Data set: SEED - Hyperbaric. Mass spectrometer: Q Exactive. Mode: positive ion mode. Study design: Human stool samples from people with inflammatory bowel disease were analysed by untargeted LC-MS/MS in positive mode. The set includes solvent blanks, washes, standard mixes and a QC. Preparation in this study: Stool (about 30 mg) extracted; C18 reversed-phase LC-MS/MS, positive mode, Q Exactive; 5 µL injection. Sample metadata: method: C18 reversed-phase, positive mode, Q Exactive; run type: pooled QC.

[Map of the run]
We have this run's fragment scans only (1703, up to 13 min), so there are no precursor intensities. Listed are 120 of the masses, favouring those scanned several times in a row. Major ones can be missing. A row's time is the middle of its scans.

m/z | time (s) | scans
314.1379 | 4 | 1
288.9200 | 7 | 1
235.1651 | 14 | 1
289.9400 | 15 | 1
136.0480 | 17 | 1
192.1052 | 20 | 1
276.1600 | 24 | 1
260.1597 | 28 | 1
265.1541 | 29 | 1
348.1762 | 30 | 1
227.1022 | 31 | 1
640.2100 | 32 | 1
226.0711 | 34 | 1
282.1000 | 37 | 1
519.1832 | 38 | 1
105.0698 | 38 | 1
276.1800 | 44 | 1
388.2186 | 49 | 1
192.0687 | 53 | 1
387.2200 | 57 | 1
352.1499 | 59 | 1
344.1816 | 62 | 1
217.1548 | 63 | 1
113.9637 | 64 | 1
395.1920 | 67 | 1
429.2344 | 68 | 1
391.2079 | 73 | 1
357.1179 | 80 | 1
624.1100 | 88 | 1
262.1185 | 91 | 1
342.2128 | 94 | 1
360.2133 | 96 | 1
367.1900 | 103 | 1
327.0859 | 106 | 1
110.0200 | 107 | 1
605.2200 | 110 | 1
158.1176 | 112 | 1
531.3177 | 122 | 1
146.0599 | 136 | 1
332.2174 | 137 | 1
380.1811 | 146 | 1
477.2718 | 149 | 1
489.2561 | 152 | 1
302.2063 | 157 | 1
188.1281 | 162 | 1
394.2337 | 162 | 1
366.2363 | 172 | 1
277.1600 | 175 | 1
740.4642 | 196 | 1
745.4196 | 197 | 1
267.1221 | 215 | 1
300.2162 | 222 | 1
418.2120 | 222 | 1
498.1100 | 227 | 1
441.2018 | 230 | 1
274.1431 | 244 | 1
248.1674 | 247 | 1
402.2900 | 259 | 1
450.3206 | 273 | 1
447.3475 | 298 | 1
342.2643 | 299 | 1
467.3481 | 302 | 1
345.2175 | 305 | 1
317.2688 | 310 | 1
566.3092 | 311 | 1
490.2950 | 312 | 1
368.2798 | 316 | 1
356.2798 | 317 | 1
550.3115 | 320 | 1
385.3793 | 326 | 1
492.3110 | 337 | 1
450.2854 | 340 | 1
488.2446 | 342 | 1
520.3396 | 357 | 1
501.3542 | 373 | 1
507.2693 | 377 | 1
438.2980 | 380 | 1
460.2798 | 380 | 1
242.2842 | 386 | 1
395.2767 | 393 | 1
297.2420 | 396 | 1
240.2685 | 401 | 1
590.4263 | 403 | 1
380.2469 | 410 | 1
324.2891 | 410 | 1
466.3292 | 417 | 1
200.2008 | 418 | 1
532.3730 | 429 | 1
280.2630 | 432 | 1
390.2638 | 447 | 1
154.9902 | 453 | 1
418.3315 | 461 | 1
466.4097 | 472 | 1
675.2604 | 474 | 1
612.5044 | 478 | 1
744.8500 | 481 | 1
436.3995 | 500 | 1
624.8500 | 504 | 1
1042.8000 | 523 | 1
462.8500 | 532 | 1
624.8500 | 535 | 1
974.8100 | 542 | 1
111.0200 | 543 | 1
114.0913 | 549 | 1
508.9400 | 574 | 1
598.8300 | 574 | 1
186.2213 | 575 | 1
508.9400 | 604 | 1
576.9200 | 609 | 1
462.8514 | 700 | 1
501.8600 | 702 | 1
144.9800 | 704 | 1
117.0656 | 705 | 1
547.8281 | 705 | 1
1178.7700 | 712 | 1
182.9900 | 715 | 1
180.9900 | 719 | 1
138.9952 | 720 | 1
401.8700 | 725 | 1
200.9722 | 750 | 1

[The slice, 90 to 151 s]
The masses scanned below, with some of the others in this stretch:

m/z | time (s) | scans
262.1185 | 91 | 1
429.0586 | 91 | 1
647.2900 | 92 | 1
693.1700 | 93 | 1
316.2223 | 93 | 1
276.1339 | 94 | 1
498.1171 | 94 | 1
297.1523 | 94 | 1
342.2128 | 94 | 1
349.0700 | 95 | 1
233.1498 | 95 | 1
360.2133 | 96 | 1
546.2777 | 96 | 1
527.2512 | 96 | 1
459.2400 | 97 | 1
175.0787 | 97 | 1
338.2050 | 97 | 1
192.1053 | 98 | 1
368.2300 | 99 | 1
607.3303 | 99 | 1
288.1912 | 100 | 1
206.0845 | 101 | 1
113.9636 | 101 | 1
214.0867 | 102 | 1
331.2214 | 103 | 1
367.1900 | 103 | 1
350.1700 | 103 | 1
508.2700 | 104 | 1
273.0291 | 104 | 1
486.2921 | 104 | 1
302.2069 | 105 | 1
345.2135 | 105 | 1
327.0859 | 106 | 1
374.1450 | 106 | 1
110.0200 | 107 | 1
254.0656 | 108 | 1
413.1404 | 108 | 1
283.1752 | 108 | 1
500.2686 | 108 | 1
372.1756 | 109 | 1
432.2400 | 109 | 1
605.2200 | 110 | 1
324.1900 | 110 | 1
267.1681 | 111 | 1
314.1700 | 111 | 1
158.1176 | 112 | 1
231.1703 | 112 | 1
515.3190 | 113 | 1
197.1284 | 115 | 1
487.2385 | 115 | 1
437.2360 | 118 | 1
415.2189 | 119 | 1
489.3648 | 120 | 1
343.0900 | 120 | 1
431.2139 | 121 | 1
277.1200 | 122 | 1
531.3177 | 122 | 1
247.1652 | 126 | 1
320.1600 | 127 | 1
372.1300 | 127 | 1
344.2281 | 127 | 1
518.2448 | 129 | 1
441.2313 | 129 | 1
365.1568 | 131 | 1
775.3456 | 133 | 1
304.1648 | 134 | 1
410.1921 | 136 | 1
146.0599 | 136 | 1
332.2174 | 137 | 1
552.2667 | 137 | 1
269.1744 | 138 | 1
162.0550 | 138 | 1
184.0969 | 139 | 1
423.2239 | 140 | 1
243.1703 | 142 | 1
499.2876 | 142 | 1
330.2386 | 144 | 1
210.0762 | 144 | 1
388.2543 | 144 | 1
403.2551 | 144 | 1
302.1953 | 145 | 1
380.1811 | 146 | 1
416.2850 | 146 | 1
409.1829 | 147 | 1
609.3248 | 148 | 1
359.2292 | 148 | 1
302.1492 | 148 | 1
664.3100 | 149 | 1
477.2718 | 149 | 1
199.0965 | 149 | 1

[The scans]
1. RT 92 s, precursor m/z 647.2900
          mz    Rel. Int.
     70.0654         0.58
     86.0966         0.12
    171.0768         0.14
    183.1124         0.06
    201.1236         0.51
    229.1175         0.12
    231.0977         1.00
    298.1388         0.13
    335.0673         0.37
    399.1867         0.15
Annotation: C26H43N6O13+; most likely C26H42N6O13 as [M+H]+. No structure assigned. Estimated probability 0.97. Likely class: Polypeptides.
Possible structures for C26H42N6O13 [M+H]+ (probability): CC(C)CC(NC(=O)C(N)CC(=O)O)C(=O)NC(CO)C(=O)NC(C(=O)N1CCCC1C(=O)NC(CC(=O)O)C(=O)O)C(C)O (in silico), p=0.12 | not listed, p=0.88
Fragment ions: m/z 298.1388 C13H20N3O5+ | m/z 231.0977 C9H15N2O5+ | m/z 229.1175 C10H17N2O4+ | m/z 201.1236 C9H17N2O3+ | m/z 183.1124 C9H15N2O2+ | m/z 171.0768 C7H11N2O3+ | m/z 86.0966 C5H12N+ | m/z 70.0654 C4H8N+

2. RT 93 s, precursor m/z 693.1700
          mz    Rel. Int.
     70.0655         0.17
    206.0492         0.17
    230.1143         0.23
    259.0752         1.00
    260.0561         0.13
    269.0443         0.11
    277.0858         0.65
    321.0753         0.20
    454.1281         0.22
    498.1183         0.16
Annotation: By mass alone: 70.0655 C4H8N+. No formula scored well. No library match.

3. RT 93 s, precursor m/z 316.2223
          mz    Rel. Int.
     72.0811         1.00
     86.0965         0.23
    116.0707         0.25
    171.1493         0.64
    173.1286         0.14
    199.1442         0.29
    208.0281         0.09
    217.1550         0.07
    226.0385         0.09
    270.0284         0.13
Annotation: [M+H]+ of C15H29N3O4; a weak lead is CC(C)C(N)C(=O)NC(C(=O)NC(C(=O)O)C(C)C)C(C)C or something close to it. Estimated probability 0.69.
Fragment ions: m/z 217.1550 C10H21N2O3+ (C5H9NO lost) | m/z 199.1442 C10H19N2O2+ (C5H11NO2 lost) | m/z 173.1286 C8H17N2O2+ (C7H13NO2 lost) | m/z 171.1493 C9H19N2O+ (C6H11NO3 lost) | m/z 116.0707 C5H10NO2+ | m/z 86.0965 C5H12N+ | m/z 72.0811 C4H10N+

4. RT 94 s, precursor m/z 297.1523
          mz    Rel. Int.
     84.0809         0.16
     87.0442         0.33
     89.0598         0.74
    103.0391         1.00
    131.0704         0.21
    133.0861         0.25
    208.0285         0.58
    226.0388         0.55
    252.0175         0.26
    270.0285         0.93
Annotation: By mass alone: 133.0861 C6H13O3+, 131.0704 C6H11O3+, 103.0391 C4H7O3+, 89.0598 C4H9O2+, 87.0442 C4H7O2+, 84.0809 C5H10N+. No formula scored well. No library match.

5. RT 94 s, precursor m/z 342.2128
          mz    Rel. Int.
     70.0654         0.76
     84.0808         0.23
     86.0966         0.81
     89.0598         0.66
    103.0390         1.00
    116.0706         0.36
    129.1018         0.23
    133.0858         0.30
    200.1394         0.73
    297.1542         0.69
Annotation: Ion formula probably C14H32NO8+. Estimated probability 0.81.
Fragment ions: m/z 297.1542 C12H25O8+ (C2H7N lost) | m/z 133.0858 C6H13O3+ | m/z 103.0390 C4H7O3+ | m/z 89.0598 C4H9O2+

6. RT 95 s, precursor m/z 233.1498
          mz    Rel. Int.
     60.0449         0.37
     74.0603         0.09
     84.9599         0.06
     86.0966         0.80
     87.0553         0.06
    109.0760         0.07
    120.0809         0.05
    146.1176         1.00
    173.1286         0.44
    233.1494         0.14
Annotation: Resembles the [M+H]+ spectrum of Ser-Ile (CCC(C)C(NC(=O)C(N)CO)C(=O)O, m/z 219.1339); the precursor differs by +CH2. 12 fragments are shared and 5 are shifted. Ion C10H21N2O4+, neutral C10H20N2O4. Suggests one more CH2 (methylated form or homolog). The formula is firmer than the structure.
Fragment ions: m/z 233.1494 C10H21N2O4+ precursor | m/z 173.1286 C8H17N2O2+ (C2H4O2 lost) | m/z 146.1176 C7H16NO2+ (C3H5NO2 lost) | m/z 87.0553 C3H7N2O+ (C7H14O3 lost) | m/z 86.0966 C5H12N+ (C5H9NO4 lost) | m/z 74.0603 C3H8NO+ (C7H13NO3 lost) | m/z 60.0449 C2H6NO+ (C8H15NO3 lost)

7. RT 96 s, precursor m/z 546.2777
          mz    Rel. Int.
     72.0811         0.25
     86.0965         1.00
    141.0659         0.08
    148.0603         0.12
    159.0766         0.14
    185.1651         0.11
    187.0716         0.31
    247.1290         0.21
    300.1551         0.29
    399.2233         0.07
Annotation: C23H40N5O10+; most likely C23H39N5O10 as [M+H]+. No structure assigned. Estimated probability 0.97. Likely class: Carboxylic acids and derivatives.
Possible structures for C23H39N5O10 [M+H]+ (probability): CCC(C)C(NC(=O)C(CCC(=O)O)NC(=O)CN)C(=O)NC(C(=O)NC(CCC(=O)O)C(=O)O)C(C)C (in silico), p=0.13 | not listed, p=0.87
Fragment ions: m/z 300.1551 C13H22N3O5+ | m/z 247.1290 C10H19N2O5+ | m/z 187.0716 C7H11N2O4+ | m/z 185.1651 C10H21N2O+ | m/z 159.0766 C6H11N2O3+ | m/z 148.0603 C5H10NO4+ | m/z 141.0659 C6H9N2O2+ | m/z 86.0965 C5H12N+ | m/z 72.0811 C4H10N+

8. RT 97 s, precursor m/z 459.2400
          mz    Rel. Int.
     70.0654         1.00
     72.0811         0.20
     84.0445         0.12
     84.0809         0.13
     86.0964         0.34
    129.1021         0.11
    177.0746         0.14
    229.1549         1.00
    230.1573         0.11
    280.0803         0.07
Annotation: By mass alone: 86.0964 C5H12N+, 84.0809 C5H10N+, 84.0445 C4H6NO+, 72.0811 C4H10N+, 70.0654 C4H8N+. No formula scored well. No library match.

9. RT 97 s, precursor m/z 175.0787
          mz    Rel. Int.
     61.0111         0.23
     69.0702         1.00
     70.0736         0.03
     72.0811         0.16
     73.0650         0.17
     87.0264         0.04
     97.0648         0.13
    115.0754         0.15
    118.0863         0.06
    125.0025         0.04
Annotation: The ion is C8H15O2S+. Estimated probability 0.94.
Fragment ions: m/z 115.0754 C6H11O2+ (C2H4S lost) | m/z 97.0648 C6H9O+ (C2H6OS lost) | m/z 87.0264 C4H7S+ (C4H8O2 lost) | m/z 73.0650 C4H9O+ (C4H6OS lost) | m/z 69.0702 C5H9+ (C3H6O2S lost) | m/z 61.0111 C2H5S+ (C6H10O2 lost)

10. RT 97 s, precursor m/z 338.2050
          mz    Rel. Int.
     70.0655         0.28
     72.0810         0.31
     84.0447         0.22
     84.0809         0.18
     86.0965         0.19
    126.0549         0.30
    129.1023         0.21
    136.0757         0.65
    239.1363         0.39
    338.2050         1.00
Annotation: Comes out with scan 3, and together they fit one molecule, C15H29N3O4, as [M+H]+ there and [M+Na]+ here. The ion is then C15H29N3NaO4+.
Possible structures for C15H29N3O4 [M+Na]+ (probability): CC(C)C(N)C(=O)NC(C(=O)NC(C(=O)O)C(C)C)C(C)C, p=0.32 | 2-[2-(2-aminopentanoylamino)pentanoylamino]pentanoic acid, CCCC(N)C(=O)NC(CCC)C(=O)NC(CCC)C(=O)O, p=0.10 | not listed, p=0.58
Fragment ions: m/z 338.2050 C15H29N3NaO4+ precursor | m/z 239.1363 C10H20N2NaO3+ (C5H9NO lost) | m/z 136.0757 C8H10NO+ | m/z 129.1023 C6H13N2O+ | m/z 126.0549 C6H8NO2+ | m/z 86.0965 C5H12N+ | m/z 84.0809 C5H10N+ | m/z 84.0447 C4H6NO+ | m/z 72.0810 C4H10N+ | m/z 70.0655 C4H8N+

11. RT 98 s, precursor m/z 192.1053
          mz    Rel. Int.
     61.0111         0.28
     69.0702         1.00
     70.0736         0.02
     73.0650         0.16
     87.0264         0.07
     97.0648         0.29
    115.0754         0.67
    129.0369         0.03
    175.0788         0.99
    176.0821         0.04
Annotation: The ion is C8H18NO2S+. Estimated probability 1.00.
Fragment ions: m/z 175.0788 C8H15O2S+ (NH3 lost) | m/z 115.0754 C6H11O2+ (C2H7NS lost) | m/z 97.0648 C6H9O+ | m/z 87.0264 C4H7S+ (C4H11NO2 lost) | m/z 73.0650 C4H9O+ (C4H9NOS lost) | m/z 69.0702 C5H9+ (C3H9NO2S lost) | m/z 61.0111 C2H5S+ (C6H13NO2 lost)

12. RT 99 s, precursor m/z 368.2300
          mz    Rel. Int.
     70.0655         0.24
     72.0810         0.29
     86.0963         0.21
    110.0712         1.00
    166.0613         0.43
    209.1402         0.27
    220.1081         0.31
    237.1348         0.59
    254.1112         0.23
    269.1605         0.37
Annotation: [M+H]+ of C17H29N5O4; a weak lead is CC(C)CC(NC(=O)C(Cc1cnc[nH]1)NC(=O)C(N)C(C)C)C(=O)O or something close to it. Estimated probability 0.52. Likely class: Polypeptides.
Possible structures for C17H29N5O4 [M+H]+ (probability): CCC(C)C(NC(=O)C(Cc1cnc[nH]1)NC(=O)C(N)C(C)C)C(=O)O, p=0.12 | CC(C)CC(NC(=O)C(Cc1cnc[nH]1)NC(=O)C(N)C(C)C)C(=O)O, p=0.12 | not listed, p=0.76
Fragment ions: m/z 269.1605 C12H21N4O3+ (C5H9NO lost) | m/z 237.1348 C11H17N4O2+ (C6H13NO2 lost) | m/z 220.1081 C11H14N3O2+ (C6H16N2O2 lost) | m/z 209.1402 C10H17N4O+ (C7H13NO3 lost) | m/z 166.0613 C7H8N3O2+ | m/z 110.0712 C5H8N3+ | m/z 86.0963 C5H12N+ | m/z 72.0810 C4H10N+ | m/z 70.0655 C4H8N+

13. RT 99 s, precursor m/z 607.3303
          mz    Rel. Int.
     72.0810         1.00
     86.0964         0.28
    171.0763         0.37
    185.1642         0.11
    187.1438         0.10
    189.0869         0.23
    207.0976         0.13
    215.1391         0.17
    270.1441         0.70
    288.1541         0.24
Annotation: C25H47N6O11+; most likely C25H46N6O11 as [M+H]+. No structure assigned. Estimated probability 0.91.
Fragment ions: m/z 270.1441 C12H20N3O4+ | m/z 215.1391 C10H19N2O3+ | m/z 207.0976 C7H15N2O5+ | m/z 189.0869 C7H13N2O4+ | m/z 187.1438 C9H19N2O2+ | m/z 185.1642 C10H21N2O+ | m/z 171.0763 C7H11N2O3+ | m/z 86.0964 C5H12N+ | m/z 72.0810 C4H10N+

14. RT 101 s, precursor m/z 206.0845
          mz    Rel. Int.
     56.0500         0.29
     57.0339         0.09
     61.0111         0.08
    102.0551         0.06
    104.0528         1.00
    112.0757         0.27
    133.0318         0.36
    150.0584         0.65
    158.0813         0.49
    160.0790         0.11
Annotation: Level 2: C8H15NO3S | [M+H]+ | CCC(=O)NC(CCSC)C(=O)O.
Fragment ions: m/z 160.0790 C7H14NOS+ (CH2O2 lost) | m/z 158.0813 C7H12NO3+ (CH4S lost) | m/z 150.0584 C5H12NO2S+ (*NC(CCSC)C(=O)O) | m/z 133.0318 C5H9O2S+ (*C(CCSC)C(=O)O) | m/z 112.0757 C6H10NO+ (C2H6O2S lost) | m/z 104.0528 C4H10NS+ (C4H6O3 lost) | m/z 102.0551 C4H8NO2+ (C4H8OS lost) | m/z 61.0111 C2H5S+ (C6H11NO3 lost) | m/z 57.0339 C3H5O+ (C5H11NO2S lost) | m/z 56.0500 C3H6N+ (C5H10O3S lost)

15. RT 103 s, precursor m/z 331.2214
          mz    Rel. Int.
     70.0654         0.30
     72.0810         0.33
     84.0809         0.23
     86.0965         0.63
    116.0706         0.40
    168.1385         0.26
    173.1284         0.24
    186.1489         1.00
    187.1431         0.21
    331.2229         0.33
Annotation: C16H31N2O5+; most likely C16H30N2O5 as [M+H]+. No structure assigned. Estimated probability 0.89. Likely class: Carboxylic acids and derivatives.
Fragment ions: m/z 331.2229 C16H31N2O5+ precursor | m/z 186.1489 C10H20NO2+ (C6H11NO3 lost) | m/z 173.1284 C8H17N2O2+ (C8H14O3 lost) | m/z 168.1385 C10H18NO+ (C6H13NO4 lost) | m/z 116.0706 C5H10NO2+ | m/z 86.0965 C5H12N+ | m/z 84.0809 C5H10N+ | m/z 72.0810 C4H10N+ | m/z 70.0654 C4H8N+

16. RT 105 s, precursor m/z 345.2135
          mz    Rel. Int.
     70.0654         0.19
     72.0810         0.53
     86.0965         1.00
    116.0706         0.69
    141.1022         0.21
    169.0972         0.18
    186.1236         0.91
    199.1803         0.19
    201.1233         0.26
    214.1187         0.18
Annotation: C15H29N4O5+; most likely C15H28N4O5 as [M+H]+. No structure assigned. Estimated probability 0.95.
Fragment ions: m/z 214.1187 C9H16N3O3+ (C6H13NO2 lost) | m/z 201.1233 C9H17N2O3+ (C6H12N2O2 lost) | m/z 199.1803 C11H23N2O+ (C4H6N2O4 lost) | m/z 186.1236 C8H16N3O2+ (C7H13NO3 lost) | m/z 169.0972 C8H13N2O2+ (C7H16N2O3 lost) | m/z 141.1022 C7H13N2O+ | m/z 116.0706 C5H10NO2+ | m/z 86.0965 C5H12N+ | m/z 72.0810 C4H10N+ | m/z 70.0654 C4H8N+

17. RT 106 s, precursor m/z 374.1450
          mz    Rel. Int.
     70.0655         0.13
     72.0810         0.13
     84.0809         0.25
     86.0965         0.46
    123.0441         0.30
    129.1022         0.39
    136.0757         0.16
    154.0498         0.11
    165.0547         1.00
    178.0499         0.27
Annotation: The ion is C16H24NO9+. Estimated probability 0.95.
Fragment ions: m/z 178.0499 C9H8NO3+ (C7H16O6 lost) | m/z 165.0547 C9H9O3+ | m/z 154.0498 C7H8NO3+ | m/z 123.0441 C7H7O2+

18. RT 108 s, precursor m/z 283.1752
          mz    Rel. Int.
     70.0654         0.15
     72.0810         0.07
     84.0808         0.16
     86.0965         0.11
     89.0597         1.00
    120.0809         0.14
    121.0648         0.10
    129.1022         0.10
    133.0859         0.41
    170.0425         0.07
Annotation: By mass alone: 133.0859 C6H13O3+, 129.1022 C6H13N2O+, 120.0809 C8H10N+, 89.0597 C4H9O2+, 86.0965 C5H12N+, 84.0808 C5H10N+, 72.0810 C4H10N+, 70.0654 C4H8N+. No formula scored well. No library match.

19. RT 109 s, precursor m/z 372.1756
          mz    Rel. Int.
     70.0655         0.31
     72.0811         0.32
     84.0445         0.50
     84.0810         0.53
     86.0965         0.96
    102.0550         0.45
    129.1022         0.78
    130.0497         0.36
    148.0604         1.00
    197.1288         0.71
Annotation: C16H26N3O7+; most likely C16H25N3O7 as [M+H]+. No structure assigned. Estimated probability 0.89. Likely class: Polypeptides.
Possible structures (probability): CC(C)CC(NC(=O)C1CCC(=O)N1)C(=O)NC(CCC(=O)O)C(=O)O as [M+H]+ (in silico), p=0.15 | Glu-Leu-Glu, CC(C)CC(NC(=O)C(N)CCC(=O)O)C(=O)NC(CCC(=O)O)C(=O)O as [M+H-H2O]+, p=0.10 | not listed, p=0.75
Fragment ions: m/z 197.1288 C10H17N2O2+ (C6H9NO5 lost) | m/z 148.0604 C5H10NO4+ | m/z 130.0497 C5H8NO3+ | m/z 129.1022 C6H13N2O+ | m/z 102.0550 C4H8NO2+ | m/z 86.0965 C5H12N+ | m/z 84.0810 C5H10N+ | m/z 84.0445 C4H6NO+ | m/z 72.0811 C4H10N+ | m/z 70.0655 C4H8N+

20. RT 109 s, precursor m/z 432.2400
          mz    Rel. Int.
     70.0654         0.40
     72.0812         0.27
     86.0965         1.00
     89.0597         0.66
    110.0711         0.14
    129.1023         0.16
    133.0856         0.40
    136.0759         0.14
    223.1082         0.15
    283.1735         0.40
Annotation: By mass alone: 136.0759 C8H10NO+, 129.1023 C6H13N2O+, 110.0711 C5H8N3+, 89.0597 C4H9O2+, 86.0965 C5H12N+, 72.0812 C4H10N+, 70.0654 C4H8N+. No formula scored well. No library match.

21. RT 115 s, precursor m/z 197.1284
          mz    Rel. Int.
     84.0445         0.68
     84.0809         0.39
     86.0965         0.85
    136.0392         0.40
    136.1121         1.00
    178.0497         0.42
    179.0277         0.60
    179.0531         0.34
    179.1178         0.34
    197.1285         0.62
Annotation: Tentatively Fasoracetam, O=C1CCC(C(=O)N2CCCCC2)N1 (C10H16N2O2, [M+H]+). Estimated probability 0.58.
Possible structures for C10H16N2O2 [M+H]+ (probability): Fasoracetam, O=C1CCC(C(=O)N2CCCCC2)N1, p=0.58 | not listed, p=0.42
Fragment ions: m/z 197.1285 C10H17N2O2+ precursor | m/z 179.1178 C10H15N2O+ (H2O lost) | m/z 136.1121 C9H14N+ (CH3NO2 lost) | m/z 86.0965 C5H12N+ (C5H5NO2 lost) | m/z 84.0809 C5H10N+ (C5H7NO2 lost) | m/z 84.0445 C4H6NO+ (C6H11NO lost)

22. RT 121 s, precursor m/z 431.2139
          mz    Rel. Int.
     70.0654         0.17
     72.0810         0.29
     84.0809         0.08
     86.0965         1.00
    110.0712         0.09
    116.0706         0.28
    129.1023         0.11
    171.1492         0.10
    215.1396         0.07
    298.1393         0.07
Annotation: Ion formula probably C18H31N4O8+. The call may need more than this one scan. Estimated probability 0.62.
Fragment ions: m/z 298.1393 C13H20N3O5+ (C5H11NO3 lost) | m/z 215.1396 C10H19N2O3+ | m/z 171.1492 C9H19N2O+ | m/z 129.1023 C6H13N2O+ | m/z 116.0706 C5H10NO2+ | m/z 110.0712 C5H8N3+ | m/z 86.0965 C5H12N+ | m/z 84.0809 C5H10N+ | m/z 72.0810 C4H10N+ | m/z 70.0654 C4H8N+

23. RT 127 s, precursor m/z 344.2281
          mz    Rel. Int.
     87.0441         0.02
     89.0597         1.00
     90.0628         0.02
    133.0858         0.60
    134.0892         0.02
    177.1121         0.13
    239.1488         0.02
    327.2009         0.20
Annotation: heptaethylene glycol, OCCOCCOCCOCCOCCOCCOCCO or a close isomer (C14H30O8, [M+NH4]+). Estimated probability 0.98. Likely class: Organooxygen compounds.
Possible structures for C14H30O8 [M+NH4]+ (probability): heptaethylene glycol, OCCOCCOCCOCCOCCOCCOCCO, p=0.48 | not listed, p=0.52
Fragment ions: m/z 327.2009 C14H31O8+ (NH3 lost) | m/z 177.1121 C8H17O4+ | m/z 133.0858 C6H13O3+ | m/z 89.0597 C4H9O2+

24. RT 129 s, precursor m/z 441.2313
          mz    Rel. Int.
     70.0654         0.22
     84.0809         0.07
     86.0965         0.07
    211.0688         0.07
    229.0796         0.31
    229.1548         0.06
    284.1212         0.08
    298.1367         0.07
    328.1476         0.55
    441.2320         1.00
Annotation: Ion formula probably C18H34N4NaO7+. Estimated probability 0.51.
Fragment ions: m/z 441.2320 C18H34N4NaO7+ precursor | m/z 328.1476 C12H23N3NaO6+ (C6H11NO lost) | m/z 298.1367 C11H21N3NaO5+ (C7H13NO2 lost) | m/z 284.1212 C10H19N3NaO5+ (C8H15NO2 lost) | m/z 229.1548 C11H21N2O3+ | m/z 229.0796 C7H14N2NaO5+ | m/z 211.0688 C7H12N2NaO4+ | m/z 86.0965 C5H12N+ | m/z 84.0809 C5H10N+ | m/z 70.0654 C4H8N+

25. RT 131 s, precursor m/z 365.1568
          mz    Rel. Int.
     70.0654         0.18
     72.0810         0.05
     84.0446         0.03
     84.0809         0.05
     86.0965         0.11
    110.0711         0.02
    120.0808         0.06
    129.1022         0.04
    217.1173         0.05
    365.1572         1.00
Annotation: Appears at about the same time as scan 23, and together they fit one molecule, C14H30O8, as [M+NH4]+ there and [M+K]+ here. Without that clue: By mass alone: 129.1022 C6H13N2O+, 120.0808 C8H10N+, 110.0711 C5H8N3+, 86.0965 C5H12N+, 84.0809 C5H10N+, 84.0446 C4H6NO+, 72.0810 C4H10N+, 70.0654 C4H8N+. Tentative formulas, best first: C15H21N6O5+ 0.26. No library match.

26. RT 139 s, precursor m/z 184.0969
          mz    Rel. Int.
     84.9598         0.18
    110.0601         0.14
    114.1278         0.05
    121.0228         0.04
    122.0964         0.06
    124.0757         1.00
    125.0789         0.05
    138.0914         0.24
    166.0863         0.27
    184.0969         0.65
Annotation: C9H14NO3+; most likely C9H13NO3 as [M+H]+. No structure assigned. Estimated probability 0.90.
Possible structures for C9H13NO3 [M+H]+ (probability): CC1(C)OC(=O)C2C(=O)NCCC21, p=0.07 | O=C(O)CC12CCCN1C(=O)CC2 (in silico), p=0.04 | not listed, p=0.89
Fragment ions: m/z 184.0969 C9H14NO3+ precursor | m/z 166.0863 C9H12NO2+ (H2O lost) | m/z 138.0914 C8H12NO+ (CH2O2 lost) | m/z 124.0757 C7H10NO+ (C2H4O2 lost) | m/z 122.0964 C8H12N+ (CH2O3 lost) | m/z 110.0601 C6H8NO+ (C3H6O2 lost)

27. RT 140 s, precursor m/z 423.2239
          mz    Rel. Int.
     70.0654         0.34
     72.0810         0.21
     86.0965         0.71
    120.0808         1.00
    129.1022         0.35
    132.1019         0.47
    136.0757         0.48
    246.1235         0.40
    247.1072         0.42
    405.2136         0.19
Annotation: C20H31N4O6+; most likely C20H30N4O6 as [M+H]+. No structure assigned. Estimated probability 0.97.
Fragment ions: m/z 405.2136 C20H29N4O5+ (H2O lost) | m/z 247.1072 C13H15N2O3+ (C7H16N2O3 lost) | m/z 246.1235 C13H16N3O2+ (C7H15NO4 lost) | m/z 136.0757 C8H10NO+ | m/z 132.1019 C6H14NO2+ | m/z 129.1022 C6H13N2O+ | m/z 120.0808 C8H10N+ | m/z 86.0965 C5H12N+ | m/z 72.0810 C4H10N+ | m/z 70.0654 C4H8N+

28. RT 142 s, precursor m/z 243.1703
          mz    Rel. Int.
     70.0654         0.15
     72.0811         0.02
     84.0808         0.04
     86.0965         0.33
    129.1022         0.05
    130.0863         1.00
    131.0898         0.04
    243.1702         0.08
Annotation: C12H23N2O3+; most likely C12H22N2O3 as [M+H]+. No structure assigned. Estimated probability 0.97. Likely class: Carboxylic acids and derivatives.
Fragment ions: m/z 243.1702 C12H23N2O3+ precursor | m/z 130.0863 C6H12NO2+ (C6H11NO lost) | m/z 129.1022 C6H13N2O+ (C6H10O2 lost) | m/z 86.0965 C5H12N+ (C7H11NO3 lost) | m/z 70.0654 C4H8N+ (C8H15NO3 lost)

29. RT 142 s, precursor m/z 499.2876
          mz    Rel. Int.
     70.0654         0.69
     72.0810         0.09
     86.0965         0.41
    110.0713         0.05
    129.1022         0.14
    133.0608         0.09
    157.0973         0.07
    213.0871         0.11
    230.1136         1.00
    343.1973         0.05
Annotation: C22H39N6O7+; most likely C22H38N6O7 as [M+H]+. No structure assigned. Estimated probability 1.00.
Fragment ions: m/z 343.1973 C15H27N4O5+ (C7H12N2O2 lost) | m/z 230.1136 C9H16N3O4+ | m/z 213.0871 C9H13N2O4+ | m/z 157.0973 C7H13N2O2+ | m/z 133.0608 C4H9N2O3+ | m/z 129.1022 C6H13N2O+ | m/z 110.0713 C5H8N3+ | m/z 86.0965 C5H12N+ | m/z 72.0810 C4H10N+ | m/z 70.0654 C4H8N+

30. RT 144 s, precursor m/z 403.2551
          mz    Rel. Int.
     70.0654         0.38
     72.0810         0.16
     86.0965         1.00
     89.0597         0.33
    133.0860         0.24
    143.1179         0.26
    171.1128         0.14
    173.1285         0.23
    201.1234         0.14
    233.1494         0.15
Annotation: C18H35N4O6+; most likely C18H34N4O6 as [M+H]+. No structure assigned. Estimated probability 0.75.
Fragment ions: m/z 233.1494 C10H21N2O4+ (C8H14N2O2 lost) | m/z 201.1234 C9H17N2O3+ | m/z 173.1285 C8H17N2O2+ | m/z 171.1128 C8H15N2O2+ | m/z 143.1179 C7H15N2O+ | m/z 133.0860 C6H13O3+ | m/z 89.0597 C4H9O2+ | m/z 86.0965 C5H12N+ | m/z 72.0810 C4H10N+ | m/z 70.0654 C4H8N+

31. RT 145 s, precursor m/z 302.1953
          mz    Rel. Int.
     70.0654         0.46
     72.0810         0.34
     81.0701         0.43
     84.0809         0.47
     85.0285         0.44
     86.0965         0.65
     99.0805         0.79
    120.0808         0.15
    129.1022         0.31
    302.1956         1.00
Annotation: Level 3: CAR 8:1;O | C15H27NO5 | [M+H]+.
Fragment ions: m/z 302.1956 C15H28NO5+ precursor | m/z 120.0808 C8H10N+ | m/z 99.0805 C6H11O+ | m/z 86.0965 C5H12N+ | m/z 85.0285 C4H5O2+ | m/z 84.0809 C5H10N+ | m/z 81.0701 C6H9+ | m/z 72.0810 C4H10N+ | m/z 70.0654 C4H8N+

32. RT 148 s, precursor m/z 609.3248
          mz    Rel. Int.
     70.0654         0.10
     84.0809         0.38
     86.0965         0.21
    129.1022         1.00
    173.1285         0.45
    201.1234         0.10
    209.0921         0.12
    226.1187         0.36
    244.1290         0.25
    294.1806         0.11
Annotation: C28H45N6O9+; most likely C28H44N6O9 as [M+H]+. No structure assigned. Estimated probability 0.99.
Fragment ions: m/z 294.1806 C15H24N3O3+ | m/z 244.1290 C10H18N3O4+ | m/z 226.1187 C10H16N3O3+ | m/z 209.0921 C10H13N2O3+ | m/z 201.1234 C9H17N2O3+ | m/z 173.1285 C8H17N2O2+ | m/z 129.1022 C6H13N2O+ | m/z 86.0965 C5H12N+ | m/z 84.0809 C5H10N+ | m/z 70.0654 C4H8N+

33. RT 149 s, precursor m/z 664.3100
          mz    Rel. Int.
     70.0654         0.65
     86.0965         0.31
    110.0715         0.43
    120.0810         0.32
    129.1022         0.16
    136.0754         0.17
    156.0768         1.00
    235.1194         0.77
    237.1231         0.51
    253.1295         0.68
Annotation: C33H42N7O8+; most likely C33H41N7O8 as [M+H]+. No structure assigned. Estimated probability 0.97.
Possible structures for C33H41N7O8 [M+H]+ (probability): CC(O)C(N)C(=O)NC(Cc1ccc(O)cc1)C(=O)NC(Cc1ccccc1)C(=O)N1CCCC1C(=O)NC(Cc1cnc[nH]1)C(=O)O (in silico), p=0.21 | not listed, p=0.79
Fragment ions: m/z 253.1295 C11H17N4O3+ | m/z 237.1231 C12H17N2O3+ | m/z 235.1194 C11H15N4O2+ | m/z 156.0768 C6H10N3O2+ | m/z 136.0754 C8H10NO+ | m/z 129.1022 C6H13N2O+ | m/z 120.0810 C8H10N+ | m/z 110.0715 C5H8N3+ | m/z 86.0965 C5H12N+ | m/z 70.0654 C4H8N+

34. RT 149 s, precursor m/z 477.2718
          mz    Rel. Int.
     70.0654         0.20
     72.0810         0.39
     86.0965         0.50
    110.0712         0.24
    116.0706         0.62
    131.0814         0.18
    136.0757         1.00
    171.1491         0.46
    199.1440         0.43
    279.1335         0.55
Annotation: C24H37N4O6+; most likely C24H36N4O6 as [M+H]+. No structure assigned. Estimated probability 0.98. Likely class: Polypeptides.
Possible structures for C24H36N4O6 [M+H]+ (probability): CC(C)C(N)C(=O)NC(C(=O)NC(Cc1ccc(O)cc1)C(=O)N1CCCC1C(=O)O)C(C)C (in silico), p=0.19 | not listed, p=0.81
Fragment ions: m/z 279.1335 C14H19N2O4+ (C10H18N2O2 lost) | m/z 199.1440 C10H19N2O2+ | m/z 171.1491 C9H19N2O+ | m/z 136.0757 C8H10NO+ | m/z 131.0814 C5H11N2O2+ | m/z 116.0706 C5H10NO2+ | m/z 110.0712 C5H8N3+ | m/z 86.0965 C5H12N+ | m/z 72.0810 C4H10N+ | m/z 70.0654 C4H8N+

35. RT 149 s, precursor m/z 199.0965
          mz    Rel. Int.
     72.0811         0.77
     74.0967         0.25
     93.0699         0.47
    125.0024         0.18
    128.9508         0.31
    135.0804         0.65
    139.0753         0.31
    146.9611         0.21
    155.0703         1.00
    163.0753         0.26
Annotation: Losses from the precursor: 2 H2O to 163.0753, C2H4O2 to 139.0753, CH2O2 + H2O to 135.0804. By mass alone: 155.0703 C8H11O3+, 135.0804 C9H11O+, 93.0699 C7H9+. No formula scored well. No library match.

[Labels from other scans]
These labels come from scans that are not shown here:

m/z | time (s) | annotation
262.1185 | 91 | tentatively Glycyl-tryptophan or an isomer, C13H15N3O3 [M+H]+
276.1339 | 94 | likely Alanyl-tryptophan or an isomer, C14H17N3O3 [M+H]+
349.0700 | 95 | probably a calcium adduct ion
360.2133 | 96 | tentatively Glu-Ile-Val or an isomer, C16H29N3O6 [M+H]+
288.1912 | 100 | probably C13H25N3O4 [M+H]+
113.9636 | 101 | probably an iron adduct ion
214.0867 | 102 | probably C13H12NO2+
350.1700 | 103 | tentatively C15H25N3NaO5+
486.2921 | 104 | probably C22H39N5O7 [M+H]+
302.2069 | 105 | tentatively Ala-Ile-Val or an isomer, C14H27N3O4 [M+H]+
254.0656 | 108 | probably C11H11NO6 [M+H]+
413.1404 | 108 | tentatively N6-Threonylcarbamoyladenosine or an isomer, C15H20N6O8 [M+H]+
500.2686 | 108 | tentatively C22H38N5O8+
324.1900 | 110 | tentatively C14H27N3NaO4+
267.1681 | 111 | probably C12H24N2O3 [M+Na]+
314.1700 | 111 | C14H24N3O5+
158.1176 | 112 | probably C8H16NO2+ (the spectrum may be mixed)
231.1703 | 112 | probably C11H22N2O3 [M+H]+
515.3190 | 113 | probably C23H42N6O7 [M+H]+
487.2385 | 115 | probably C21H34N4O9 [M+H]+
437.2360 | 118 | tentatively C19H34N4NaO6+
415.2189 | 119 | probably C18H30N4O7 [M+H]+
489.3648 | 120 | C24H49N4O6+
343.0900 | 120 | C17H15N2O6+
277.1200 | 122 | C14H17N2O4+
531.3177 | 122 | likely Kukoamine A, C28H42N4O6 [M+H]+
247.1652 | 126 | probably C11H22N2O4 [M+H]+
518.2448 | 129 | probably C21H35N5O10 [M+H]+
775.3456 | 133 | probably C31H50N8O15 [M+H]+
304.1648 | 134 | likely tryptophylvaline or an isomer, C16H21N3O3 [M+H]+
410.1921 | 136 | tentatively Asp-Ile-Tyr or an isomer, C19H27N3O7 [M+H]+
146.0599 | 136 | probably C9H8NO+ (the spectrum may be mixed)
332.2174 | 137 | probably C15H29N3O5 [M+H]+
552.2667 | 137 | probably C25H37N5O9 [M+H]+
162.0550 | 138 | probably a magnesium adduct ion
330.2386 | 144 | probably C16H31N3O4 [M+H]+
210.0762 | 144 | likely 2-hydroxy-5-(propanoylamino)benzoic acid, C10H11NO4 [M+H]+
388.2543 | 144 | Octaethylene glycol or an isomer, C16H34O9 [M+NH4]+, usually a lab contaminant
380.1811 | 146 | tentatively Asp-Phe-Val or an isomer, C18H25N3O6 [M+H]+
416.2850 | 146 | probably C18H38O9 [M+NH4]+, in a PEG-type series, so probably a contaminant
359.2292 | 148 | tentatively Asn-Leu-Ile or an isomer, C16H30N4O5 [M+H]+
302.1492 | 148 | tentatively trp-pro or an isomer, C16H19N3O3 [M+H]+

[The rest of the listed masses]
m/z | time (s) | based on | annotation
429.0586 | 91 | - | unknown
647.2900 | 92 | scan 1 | probably C26H42N6O13 [M+H]+
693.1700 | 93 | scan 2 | unknown
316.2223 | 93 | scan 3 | tentatively CC(C)C(N)C(=O)NC(C(=O)NC(C(=O)O)C(C)C)C(C)C or an isomer, C15H29N3O4 [M+H]+
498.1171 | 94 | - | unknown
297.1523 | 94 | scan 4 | unknown
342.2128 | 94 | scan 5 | tentatively C14H32NO8+
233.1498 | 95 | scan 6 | probably C10H20N2O4 [M+H]+
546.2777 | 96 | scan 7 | probably C23H39N5O10 [M+H]+
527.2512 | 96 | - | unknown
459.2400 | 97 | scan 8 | unknown
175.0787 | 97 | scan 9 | C8H15O2S+
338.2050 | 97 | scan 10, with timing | probably [M+Na]+ of the molecule that gives 316.2223 (tentatively CC(C)C(N)C(=O)NC(C(=O)NC(C(=O)O)C(C)C)C(C)C or an isomer)
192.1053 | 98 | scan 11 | C8H18NO2S+
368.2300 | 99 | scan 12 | tentatively CC(C)CC(NC(=O)C(Cc1cnc[nH]1)NC(=O)C(N)C(C)C)C(=O)O or an isomer, C17H29N5O4 [M+H]+
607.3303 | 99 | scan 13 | probably C25H46N6O11 [M+H]+
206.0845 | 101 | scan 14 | putatively CCC(=O)NC(CCSC)C(=O)O, C8H15NO3S [M+H]+
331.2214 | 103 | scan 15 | probably C16H30N2O5 [M+H]+
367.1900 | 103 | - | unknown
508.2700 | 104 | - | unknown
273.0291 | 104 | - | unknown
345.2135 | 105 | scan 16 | probably C15H28N4O5 [M+H]+
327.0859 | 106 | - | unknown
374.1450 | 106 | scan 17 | C16H24NO9+
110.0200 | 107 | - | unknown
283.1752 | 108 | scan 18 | unknown
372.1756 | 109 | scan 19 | probably C16H25N3O7 [M+H]+
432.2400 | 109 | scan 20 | unknown
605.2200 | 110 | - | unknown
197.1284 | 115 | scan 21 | tentatively Fasoracetam, C10H16N2O2 [M+H]+
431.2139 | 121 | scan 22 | tentatively C18H31N4O8+
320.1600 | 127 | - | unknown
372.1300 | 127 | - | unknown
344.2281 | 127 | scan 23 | heptaethylene glycol or an isomer, C14H30O8 [M+NH4]+, usually a lab contaminant
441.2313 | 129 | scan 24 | tentatively C18H34N4NaO7+
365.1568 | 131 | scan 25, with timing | probably [M+K]+ of the molecule that gives 344.2281 (heptaethylene glycol or an isomer), usually a lab contaminant
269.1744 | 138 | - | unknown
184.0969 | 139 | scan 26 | probably C9H13NO3 [M+H]+
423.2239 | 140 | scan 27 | probably C20H30N4O6 [M+H]+
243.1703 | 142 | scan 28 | probably C12H22N2O3 [M+H]+
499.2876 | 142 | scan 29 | probably C22H38N6O7 [M+H]+
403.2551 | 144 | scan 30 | probably C18H34N4O6 [M+H]+
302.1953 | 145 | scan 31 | CAR 8:1;O, C15H27NO5 [M+H]+
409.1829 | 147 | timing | probably [M+K]+ of the molecule that gives 388.2543 (Octaethylene glycol or an isomer), usually a lab contaminant
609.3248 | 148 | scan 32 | probably C28H44N6O9 [M+H]+
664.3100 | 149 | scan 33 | probably C33H41N7O8 [M+H]+
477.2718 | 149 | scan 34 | probably C24H36N4O6 [M+H]+
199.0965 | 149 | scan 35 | unknown

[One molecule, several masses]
- At 93 s, 2 masses probably come from one molecule, tentatively CC(C)C(N)C(=O)NC(C(=O)NC(C(=O)O)C(C)C)C(C)C or an isomer (C15H29N3O4): 316.2223 [M+H]+ and 338.2050 [M+Na]+.
- At 127 s, 2 masses probably come from one molecule, heptaethylene glycol or an isomer (C14H30O8), usually a lab contaminant: 344.2281 [M+NH4]+ and 365.1568 [M+K]+.
- At 144 s, 2 masses probably come from one molecule, Octaethylene glycol or an isomer (C16H34O9), usually a lab contaminant: 388.2543 [M+NH4]+ and 409.1829 [M+K]+.